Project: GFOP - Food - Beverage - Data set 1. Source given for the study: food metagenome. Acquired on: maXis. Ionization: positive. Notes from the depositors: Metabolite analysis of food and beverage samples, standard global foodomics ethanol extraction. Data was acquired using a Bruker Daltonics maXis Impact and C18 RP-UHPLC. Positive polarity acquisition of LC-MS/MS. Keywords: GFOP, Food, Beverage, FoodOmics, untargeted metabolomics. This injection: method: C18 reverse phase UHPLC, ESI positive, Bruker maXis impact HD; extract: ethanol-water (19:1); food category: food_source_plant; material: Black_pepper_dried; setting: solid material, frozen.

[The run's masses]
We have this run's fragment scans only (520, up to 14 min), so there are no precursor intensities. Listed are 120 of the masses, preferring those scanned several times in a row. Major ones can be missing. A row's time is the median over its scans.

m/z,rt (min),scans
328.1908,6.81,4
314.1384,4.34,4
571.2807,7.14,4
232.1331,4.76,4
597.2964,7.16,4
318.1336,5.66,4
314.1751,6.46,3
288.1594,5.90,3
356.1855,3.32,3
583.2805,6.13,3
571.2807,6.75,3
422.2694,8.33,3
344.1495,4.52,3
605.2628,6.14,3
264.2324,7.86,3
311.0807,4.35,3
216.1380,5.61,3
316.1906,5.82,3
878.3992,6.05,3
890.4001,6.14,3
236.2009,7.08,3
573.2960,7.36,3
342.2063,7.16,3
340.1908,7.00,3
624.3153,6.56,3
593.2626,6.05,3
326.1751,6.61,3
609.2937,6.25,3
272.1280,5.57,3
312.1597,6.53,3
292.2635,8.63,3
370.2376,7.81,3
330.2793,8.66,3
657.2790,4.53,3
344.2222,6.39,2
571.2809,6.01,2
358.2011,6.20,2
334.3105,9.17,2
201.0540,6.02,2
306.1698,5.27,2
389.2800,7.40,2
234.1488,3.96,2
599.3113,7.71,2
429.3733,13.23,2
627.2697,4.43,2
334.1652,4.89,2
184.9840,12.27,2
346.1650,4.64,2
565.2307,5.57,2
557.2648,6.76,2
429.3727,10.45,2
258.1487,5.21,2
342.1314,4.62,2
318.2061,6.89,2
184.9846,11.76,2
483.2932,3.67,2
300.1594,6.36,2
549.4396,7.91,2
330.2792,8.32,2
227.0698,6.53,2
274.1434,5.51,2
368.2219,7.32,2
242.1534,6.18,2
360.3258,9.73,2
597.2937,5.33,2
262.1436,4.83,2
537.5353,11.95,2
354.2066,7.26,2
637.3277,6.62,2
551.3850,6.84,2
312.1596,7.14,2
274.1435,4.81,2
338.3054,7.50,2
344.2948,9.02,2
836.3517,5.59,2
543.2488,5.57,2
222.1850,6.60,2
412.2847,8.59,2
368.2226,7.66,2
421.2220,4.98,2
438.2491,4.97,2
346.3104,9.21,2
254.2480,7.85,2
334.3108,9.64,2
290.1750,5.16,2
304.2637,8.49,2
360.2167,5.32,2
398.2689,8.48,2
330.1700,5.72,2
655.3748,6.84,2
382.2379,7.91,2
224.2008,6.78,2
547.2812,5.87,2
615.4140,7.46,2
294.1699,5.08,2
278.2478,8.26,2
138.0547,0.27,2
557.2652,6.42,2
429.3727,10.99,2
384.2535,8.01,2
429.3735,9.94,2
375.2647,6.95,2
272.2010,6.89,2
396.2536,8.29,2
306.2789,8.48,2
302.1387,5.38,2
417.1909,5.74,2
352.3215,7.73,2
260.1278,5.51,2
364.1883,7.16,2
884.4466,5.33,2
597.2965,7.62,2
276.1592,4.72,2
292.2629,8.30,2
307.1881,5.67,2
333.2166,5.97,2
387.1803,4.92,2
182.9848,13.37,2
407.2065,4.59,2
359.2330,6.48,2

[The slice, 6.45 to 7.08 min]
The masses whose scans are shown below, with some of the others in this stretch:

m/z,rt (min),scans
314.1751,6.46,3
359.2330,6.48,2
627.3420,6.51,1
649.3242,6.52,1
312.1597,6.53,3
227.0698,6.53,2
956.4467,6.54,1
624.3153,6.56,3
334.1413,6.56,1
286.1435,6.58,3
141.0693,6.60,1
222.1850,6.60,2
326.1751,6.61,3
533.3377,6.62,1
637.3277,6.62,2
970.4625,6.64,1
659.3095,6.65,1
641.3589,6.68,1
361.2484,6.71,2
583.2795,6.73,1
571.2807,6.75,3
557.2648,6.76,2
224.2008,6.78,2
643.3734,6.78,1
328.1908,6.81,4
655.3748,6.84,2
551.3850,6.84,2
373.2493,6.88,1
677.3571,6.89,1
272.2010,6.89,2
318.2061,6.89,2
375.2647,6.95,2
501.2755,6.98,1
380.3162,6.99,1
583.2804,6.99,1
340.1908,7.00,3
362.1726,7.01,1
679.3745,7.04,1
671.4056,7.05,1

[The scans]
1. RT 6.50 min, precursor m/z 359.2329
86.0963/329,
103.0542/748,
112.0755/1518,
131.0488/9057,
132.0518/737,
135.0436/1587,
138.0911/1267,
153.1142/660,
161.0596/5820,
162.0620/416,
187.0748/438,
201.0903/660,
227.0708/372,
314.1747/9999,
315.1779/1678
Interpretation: Formula candidates: C21H31N2O3+ 0.63. Top candidate: [M+H]+ of C21H30N2O3. Under C21H31N2O3+: fragments: 314.1747 C19H24NO3+, 201.0903 C13H13O2+, 187.0748 C12H11O2+, 161.0596 C10H9O2+, 138.0911 C8H12NO+, 131.0488 C9H7O+, 112.0755 C6H10NO+, 103.0542 C8H7+. Losses from the precursor: C2H7N to 314.1747.

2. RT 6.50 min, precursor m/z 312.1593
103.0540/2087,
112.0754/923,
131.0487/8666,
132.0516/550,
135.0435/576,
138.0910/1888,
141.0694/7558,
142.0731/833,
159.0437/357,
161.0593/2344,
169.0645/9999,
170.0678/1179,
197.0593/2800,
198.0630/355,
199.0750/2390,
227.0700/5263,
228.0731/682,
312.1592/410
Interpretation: The ion is C19H22NO3+. Likely class: Benzodioxoles.
Assigned peaks: 312.1592 C19H22NO3+ (precursor); 227.0700 C14H11O3+; 199.0750 C13H11O2+; 197.0593 C13H9O2+; 169.0645 C12H9O+; 161.0593 C10H9O2+; 141.0694 C11H9+; 138.0910 C8H12NO+; 131.0487 C9H7O+; 112.0754 C6H10NO+; 103.0540 C8H7+

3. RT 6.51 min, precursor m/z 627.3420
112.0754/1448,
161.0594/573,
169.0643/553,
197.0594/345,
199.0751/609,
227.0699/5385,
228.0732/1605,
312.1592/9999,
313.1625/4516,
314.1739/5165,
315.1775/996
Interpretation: The ion is C38H47N2O6+.
Assigned peaks: 314.1739 C19H24NO3+; 312.1592 C19H22NO3+; 227.0699 C14H11O3+; 199.0751 C13H11O2+; 169.0643 C12H9O+; 161.0594 C10H9O2+; 112.0754 C6H10NO+

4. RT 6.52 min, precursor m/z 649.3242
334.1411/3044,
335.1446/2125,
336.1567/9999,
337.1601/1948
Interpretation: Best ion formula, uncertain: C38H46N2NaO6+.
Assigned peaks: 336.1567 C19H23NNaO3+; 335.1446 C16H24NaO6+; 334.1411 C19H21NNaO3+

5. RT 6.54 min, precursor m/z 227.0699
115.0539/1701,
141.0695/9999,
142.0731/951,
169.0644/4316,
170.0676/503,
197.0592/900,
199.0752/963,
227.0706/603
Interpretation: The ion is C14H11O3+.
Assigned peaks: 227.0706 C14H11O3+ (precursor); 199.0752 C13H11O2+; 197.0592 C13H9O2+; 169.0644 C12H9O+; 141.0695 C11H9+; 115.0539 C9H7+

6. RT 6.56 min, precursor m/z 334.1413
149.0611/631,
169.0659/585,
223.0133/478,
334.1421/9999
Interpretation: The ion is C19H21NNaO3+. This ion alone may not settle the call.

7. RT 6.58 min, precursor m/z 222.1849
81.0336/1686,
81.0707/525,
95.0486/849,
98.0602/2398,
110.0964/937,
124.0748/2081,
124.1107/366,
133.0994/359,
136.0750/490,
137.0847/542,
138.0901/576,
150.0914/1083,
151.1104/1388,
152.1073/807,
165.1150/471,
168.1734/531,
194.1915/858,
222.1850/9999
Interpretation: Probably FA 10:2 amide of pyrrolidine, C14H23NO, as [M+H]+.
Assigned peaks: 222.1850 C14H24NO+ (precursor); 168.1734 C11H22N+; 165.1150 C10H15NO+•; 152.1073 C9H14NO+; 151.1104 C10H15O+; 150.0914 C9H12NO+; 138.0901 C8H12NO+; 136.0750 C8H10NO+; 124.0748 C7H10NO+; 110.0964 C7H12N+; 98.0602 C5H8NO+; 95.0486 C6H7O+; 81.0336 C5H5O+

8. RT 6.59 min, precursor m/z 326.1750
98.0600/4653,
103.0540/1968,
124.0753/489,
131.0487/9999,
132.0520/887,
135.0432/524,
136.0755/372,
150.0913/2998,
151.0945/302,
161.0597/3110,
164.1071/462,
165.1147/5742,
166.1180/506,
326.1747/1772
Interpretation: The ion is C20H24NO3+. Likely class: Benzodioxoles.
Assigned peaks: 326.1747 C20H24NO3+ (precursor); 165.1147 C10H15NO+•; 164.1071 C10H14NO+; 161.0597 C10H9O2+; 150.0913 C9H12NO+; 131.0487 C9H7O+; 124.0753 C7H10NO+; 103.0540 C8H7+; 98.0600 C5H8NO+

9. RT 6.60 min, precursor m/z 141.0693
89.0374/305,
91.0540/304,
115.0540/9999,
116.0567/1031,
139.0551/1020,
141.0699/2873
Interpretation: The ion is C11H9+. Possibly formed in the source.
Assigned peaks: 141.0699 C11H9+ (precursor); 115.0540 C9H7+

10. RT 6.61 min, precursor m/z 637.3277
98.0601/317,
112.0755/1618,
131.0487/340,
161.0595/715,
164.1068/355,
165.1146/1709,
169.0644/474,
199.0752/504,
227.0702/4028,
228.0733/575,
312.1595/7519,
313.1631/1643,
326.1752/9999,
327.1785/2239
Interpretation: Formula candidates: C39H45N2O6+ 0.14. Low-mass fragments fit 112.0755 C6H10NO+.

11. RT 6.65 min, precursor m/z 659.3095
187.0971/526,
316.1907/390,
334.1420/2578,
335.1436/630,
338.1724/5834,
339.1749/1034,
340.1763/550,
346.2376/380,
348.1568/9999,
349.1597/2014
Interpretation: Unassigned.

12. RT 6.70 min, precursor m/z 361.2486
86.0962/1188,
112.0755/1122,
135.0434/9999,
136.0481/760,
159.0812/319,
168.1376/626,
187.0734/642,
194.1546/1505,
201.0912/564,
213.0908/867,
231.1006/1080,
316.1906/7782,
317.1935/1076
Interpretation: Ion C21H33N2O3+, likely [M+H]+ of C21H32N2O3; structure open.
Assigned peaks: 316.1906 C19H26NO3+; 231.1006 C14H15O3+; 201.0912 C13H13O2+; 168.1376 C10H18NO+; 112.0755 C6H10NO+; 86.0962 C5H12N+

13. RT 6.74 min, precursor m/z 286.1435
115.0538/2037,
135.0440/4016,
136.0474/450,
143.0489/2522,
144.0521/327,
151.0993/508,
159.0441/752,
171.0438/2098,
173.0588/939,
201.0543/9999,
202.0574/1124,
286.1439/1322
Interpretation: C17H19NO3, seen as [M+H]+. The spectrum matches Piperine, O1COc2cc(C=CC=CC(=O)N3CCCCC3)ccc21 (MSI level 2).
Assigned peaks: 286.1439 C17H20NO3+ (precursor); 201.0543 C12H9O3+ (piece *C(=O)C=CC=Cc1ccc2c(c1)OCO2); 173.0588 C11H9O2+ (piece *C=CC=Cc1ccc2c(c1)OCO2); 171.0438 C11H7O2+; 159.0441 C10H7O2+; 143.0489 C10H7O+; 115.0538 C9H7+

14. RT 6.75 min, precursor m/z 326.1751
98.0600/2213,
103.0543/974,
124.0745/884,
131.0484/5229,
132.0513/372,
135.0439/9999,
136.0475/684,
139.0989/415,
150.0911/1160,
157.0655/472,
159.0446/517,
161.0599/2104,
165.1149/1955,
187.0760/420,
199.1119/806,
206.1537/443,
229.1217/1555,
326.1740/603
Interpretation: The ion is C20H24NO3+.
Assigned peaks: 326.1740 C20H24NO3+ (precursor); 229.1217 C15H17O2+; 206.1537 C13H20NO+; 199.1119 C14H15O+; 165.1149 C10H15NO+•; 161.0599 C10H9O2+; 159.0446 C10H7O2+; 150.0911 C9H12NO+; 131.0484 C9H7O+; 124.0745 C7H10NO+; 103.0543 C8H7+; 98.0600 C5H8NO+

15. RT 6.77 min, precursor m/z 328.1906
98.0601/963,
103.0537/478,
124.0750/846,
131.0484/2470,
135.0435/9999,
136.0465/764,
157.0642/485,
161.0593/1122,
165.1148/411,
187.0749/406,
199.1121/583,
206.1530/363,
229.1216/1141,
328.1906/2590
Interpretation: The ion is C20H26NO3+.
Assigned peaks: 328.1906 C20H26NO3+ (precursor); 229.1216 C15H17O2+; 199.1121 C14H15O+; 187.0749 C12H11O2+; 161.0593 C10H9O2+; 157.0642 C11H9O+; 131.0484 C9H7O+; 124.0750 C7H10NO+; 103.0537 C8H7+; 98.0601 C5H8NO+

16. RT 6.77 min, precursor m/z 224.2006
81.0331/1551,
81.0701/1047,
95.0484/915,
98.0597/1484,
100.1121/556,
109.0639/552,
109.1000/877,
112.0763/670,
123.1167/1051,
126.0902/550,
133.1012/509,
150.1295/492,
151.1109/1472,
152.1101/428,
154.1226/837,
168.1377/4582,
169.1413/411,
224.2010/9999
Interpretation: The ion is C14H26NO+. Likely class: Fatty Acyls.
Assigned peaks: 224.2010 C14H26NO+ (precursor); 168.1377 C10H18NO+; 154.1226 C9H16NO+; 151.1109 C10H15O+; 126.0902 C7H12NO+; 123.1167 C9H15+; 112.0763 C6H10NO+; 109.1000 C8H13+; 109.0639 C7H9O+; 100.1121 C6H14N+; 98.0597 C5H8NO+; 95.0484 C6H7O+; 81.0701 C6H9+; 81.0331 C5H5O+

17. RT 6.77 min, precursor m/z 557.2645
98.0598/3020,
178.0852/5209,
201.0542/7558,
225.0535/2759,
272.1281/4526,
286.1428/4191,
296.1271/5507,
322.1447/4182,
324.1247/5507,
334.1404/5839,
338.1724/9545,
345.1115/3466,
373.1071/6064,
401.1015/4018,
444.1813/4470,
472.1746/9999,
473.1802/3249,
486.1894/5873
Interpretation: Ion C33H37N2O6+, likely [M+H]+ of C33H36N2O6; structure open. Likely class: Benzodioxoles.
Assigned peaks: 486.1894 C29H28NO6+; 472.1746 C28H26NO6+; 444.1813 C30H24N2O2+•; 401.1015 C24H17O6+; 373.1071 C23H17O5+; 345.1115 C22H17O4+; 338.1724 C18H26O6+•; 334.1404 C18H22O6+•; 324.1247 C22H16N2O+•; 322.1447 C23H18N2+•; 296.1271 C18H18NO3+; 286.1428 C17H20NO3+; 272.1281 C16H18NO3+; 225.0535 C14H9O3+; 201.0542 C12H9O3+; 178.0852 C10H12NO2+; 98.0598 C5H8NO+

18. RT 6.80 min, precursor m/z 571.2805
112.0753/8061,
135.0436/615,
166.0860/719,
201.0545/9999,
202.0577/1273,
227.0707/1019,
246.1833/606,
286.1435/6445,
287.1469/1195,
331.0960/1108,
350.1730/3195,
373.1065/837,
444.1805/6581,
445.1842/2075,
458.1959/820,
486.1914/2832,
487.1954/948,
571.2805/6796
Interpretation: The ion is C34H39N2O6+.
Assigned peaks: 571.2805 C34H39N2O6+ (precursor); 486.1914 C29H28NO6+; 458.1959 C28H28NO5+; 444.1805 C27H26NO5+; 373.1065 C23H17O5+; 350.1730 C22H24NO3+; 331.0960 C21H15O4+; 286.1435 C17H20NO3+; 201.0545 C12H9O3+; 166.0860 C9H12NO2+; 112.0753 C6H10NO+

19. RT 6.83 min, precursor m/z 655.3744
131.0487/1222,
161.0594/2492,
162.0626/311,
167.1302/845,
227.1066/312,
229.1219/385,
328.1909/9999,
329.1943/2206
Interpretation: The ion is C40H51N2O6+.
Assigned peaks: 328.1909 C20H26NO3+; 161.0594 C10H9O2+; 131.0487 C9H7O+

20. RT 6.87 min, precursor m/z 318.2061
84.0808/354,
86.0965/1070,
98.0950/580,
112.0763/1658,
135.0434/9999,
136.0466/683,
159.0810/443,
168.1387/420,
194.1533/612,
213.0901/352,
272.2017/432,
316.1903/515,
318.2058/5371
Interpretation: The ion is C19H28NO3+.
Assigned peaks: 318.2058 C19H28NO3+ (precursor); 194.1533 C12H20NO+; 168.1387 C10H18NO+; 159.0810 C11H11O+; 112.0763 C6H10NO+; 86.0965 C5H12N+

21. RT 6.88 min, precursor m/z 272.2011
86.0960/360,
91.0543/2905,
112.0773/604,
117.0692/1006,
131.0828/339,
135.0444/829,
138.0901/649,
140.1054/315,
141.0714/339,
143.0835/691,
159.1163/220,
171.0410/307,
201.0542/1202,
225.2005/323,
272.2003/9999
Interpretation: Best ion formula, uncertain: C18H26NO+. This spectrum alone may not be enough to confirm it.

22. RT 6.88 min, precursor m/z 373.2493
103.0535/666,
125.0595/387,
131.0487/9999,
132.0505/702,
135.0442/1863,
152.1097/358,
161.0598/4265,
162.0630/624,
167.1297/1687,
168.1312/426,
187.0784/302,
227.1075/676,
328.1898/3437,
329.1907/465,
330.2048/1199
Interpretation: Ion C22H33N2O3+, likely [M+H]+ of C22H32N2O3; structure open. Likely class: Benzodioxoles.
Assigned peaks: 330.2048 C20H28NO3+; 328.1898 C20H26NO3+; 161.0598 C10H9O2+; 131.0487 C9H7O+; 103.0535 C8H7+

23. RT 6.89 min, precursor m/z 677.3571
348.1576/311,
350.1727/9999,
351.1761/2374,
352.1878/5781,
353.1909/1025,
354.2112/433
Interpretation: [2M+Na]+ of C20H25NO3; best candidate, uncertain: Retrofractamide A, CC(C)CNC(=O)C=CC=CCCC=Cc1ccc2c(c1)OCO2. This ion alone may not settle the call.
Assigned peaks: 352.1878 C20H27NNaO3+

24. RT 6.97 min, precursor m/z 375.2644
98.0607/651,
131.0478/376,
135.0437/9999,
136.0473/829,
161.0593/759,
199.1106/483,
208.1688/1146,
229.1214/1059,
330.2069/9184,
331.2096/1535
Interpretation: Ion C22H35N2O3+, likely [M+H]+ of C22H34N2O3; structure open. Likely class: Benzodioxoles.
Assigned peaks: 330.2069 C20H28NO3+; 229.1214 C15H17O2+; 208.1688 C13H22NO+; 199.1106 C14H15O+; 161.0593 C10H9O2+; 98.0607 C5H8NO+

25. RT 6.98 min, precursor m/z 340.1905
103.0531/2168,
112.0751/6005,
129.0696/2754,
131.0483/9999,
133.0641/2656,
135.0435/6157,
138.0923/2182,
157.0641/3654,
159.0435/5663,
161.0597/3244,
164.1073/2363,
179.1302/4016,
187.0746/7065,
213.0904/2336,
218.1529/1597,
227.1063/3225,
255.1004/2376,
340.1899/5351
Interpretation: The ion is C21H26NO3+.
Assigned peaks: 340.1899 C21H26NO3+ (precursor); 255.1004 C16H15O3+; 227.1063 C15H15O2+; 218.1529 C14H20NO+; 213.0904 C14H13O2+; 187.0746 C12H11O2+; 179.1302 C11H17NO+•; 164.1073 C10H14NO+; 161.0597 C10H9O2+; 159.0435 C10H7O2+; 157.0641 C11H9O+; 133.0641 C9H9O+; 131.0483 C9H7O+; 129.0696 C10H9+; 112.0751 C6H10NO+; 103.0531 C8H7+

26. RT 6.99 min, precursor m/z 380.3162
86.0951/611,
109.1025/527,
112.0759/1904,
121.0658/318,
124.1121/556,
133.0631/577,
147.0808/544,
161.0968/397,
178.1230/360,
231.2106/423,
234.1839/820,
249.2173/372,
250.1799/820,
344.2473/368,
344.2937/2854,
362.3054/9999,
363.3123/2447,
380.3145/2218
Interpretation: Ion C23H42NO3+, likely [M+H]+ of C23H41NO3; structure open.
Assigned peaks: 380.3145 C23H42NO3+ (precursor); 363.3123 C23H41NO2+•; 362.3054 C23H40NO2+; 344.2937 C23H38NO+; 250.1799 C15H24NO2+; 234.1839 C15H24NO+; 231.2106 C17H27+; 147.0808 C10H11O+; 124.1121 C8H14N+; 112.0759 C6H10NO+

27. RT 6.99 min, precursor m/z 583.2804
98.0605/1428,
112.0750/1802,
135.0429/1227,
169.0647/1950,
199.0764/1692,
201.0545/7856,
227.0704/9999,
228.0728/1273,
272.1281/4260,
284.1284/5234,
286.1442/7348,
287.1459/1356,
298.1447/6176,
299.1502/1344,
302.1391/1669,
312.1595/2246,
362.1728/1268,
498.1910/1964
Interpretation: Ion C35H39N2O6+, likely [M+H]+ of C35H38N2O6; structure open.
Assigned peaks: 498.1910 C30H28NO6+; 362.1728 C23H24NO3+; 312.1595 C19H22NO3+; 302.1391 C17H20NO4+; 298.1447 C21H18N2+•; 286.1442 C17H20NO3+; 284.1284 C17H18NO3+; 272.1281 C16H18NO3+; 227.0704 C14H11O3+; 201.0545 C12H9O3+; 169.0647 C12H9O+; 112.0750 C6H10NO+; 98.0605 C5H8NO+

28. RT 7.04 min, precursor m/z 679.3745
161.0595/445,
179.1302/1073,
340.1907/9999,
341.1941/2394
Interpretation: The ion is C42H51N2O6+.
Assigned peaks: 340.1907 C21H26NO3+; 179.1302 C11H17NO+•; 161.0595 C10H9O2+

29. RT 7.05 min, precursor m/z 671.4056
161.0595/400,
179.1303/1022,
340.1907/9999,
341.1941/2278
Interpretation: Formula candidates: C41H55N2O6+ 0.15.

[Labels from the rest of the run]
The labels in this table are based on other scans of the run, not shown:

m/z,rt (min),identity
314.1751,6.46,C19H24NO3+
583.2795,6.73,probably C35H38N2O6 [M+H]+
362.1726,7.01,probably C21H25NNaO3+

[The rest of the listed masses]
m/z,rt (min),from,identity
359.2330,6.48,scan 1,not assigned
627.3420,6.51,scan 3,C38H47N2O6+
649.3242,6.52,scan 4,tentatively C38H46N2NaO6+
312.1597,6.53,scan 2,C19H22NO3+
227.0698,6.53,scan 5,C14H11O3+
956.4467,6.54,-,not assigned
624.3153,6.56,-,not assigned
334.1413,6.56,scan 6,probably C19H21NNaO3+
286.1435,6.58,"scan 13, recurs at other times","putatively Piperine, C17H19NO3 [M+H]+ (perhaps background, or a peak's tail)"
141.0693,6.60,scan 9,C11H9+
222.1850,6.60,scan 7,"likely FA 10:2 amide of pyrrolidine, C14H23NO [M+H]+"
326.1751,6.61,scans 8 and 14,C20H24NO3+
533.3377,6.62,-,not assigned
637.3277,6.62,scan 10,not assigned
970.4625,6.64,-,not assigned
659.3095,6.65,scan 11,not assigned
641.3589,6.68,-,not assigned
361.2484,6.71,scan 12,probably C21H32N2O3 [M+H]+
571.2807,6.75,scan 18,C34H39N2O6+
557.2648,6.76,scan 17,probably C33H36N2O6 [M+H]+
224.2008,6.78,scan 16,C14H26NO+
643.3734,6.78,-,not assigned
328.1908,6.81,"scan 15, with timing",probably [M+H]+ of the molecule that gives 677.3571 (tentatively Retrofractamide A)
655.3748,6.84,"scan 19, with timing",probably [2M+H]+ of the molecule that gives 677.3571 (tentatively Retrofractamide A)
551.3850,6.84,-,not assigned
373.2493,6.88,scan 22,probably C22H32N2O3 [M+H]+
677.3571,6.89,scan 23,"tentatively Retrofractamide A, C20H25NO3 [2M+Na]+"
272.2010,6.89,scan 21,tentatively C18H26NO+
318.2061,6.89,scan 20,C19H28NO3+
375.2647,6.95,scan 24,probably C22H34N2O3 [M+H]+
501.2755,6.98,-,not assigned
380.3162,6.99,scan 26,probably C23H41NO3 [M+H]+
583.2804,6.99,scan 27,probably C35H38N2O6 [M+H]+
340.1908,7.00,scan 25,C21H26NO3+
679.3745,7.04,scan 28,C42H51N2O6+
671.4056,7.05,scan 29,not assigned

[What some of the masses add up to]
- At 6.89 min, 3 masses probably come from one molecule, tentatively Retrofractamide A (C20H25NO3): 677.3571 [2M+Na]+, 328.1908 [M+H]+ and 655.3748 [2M+H]+.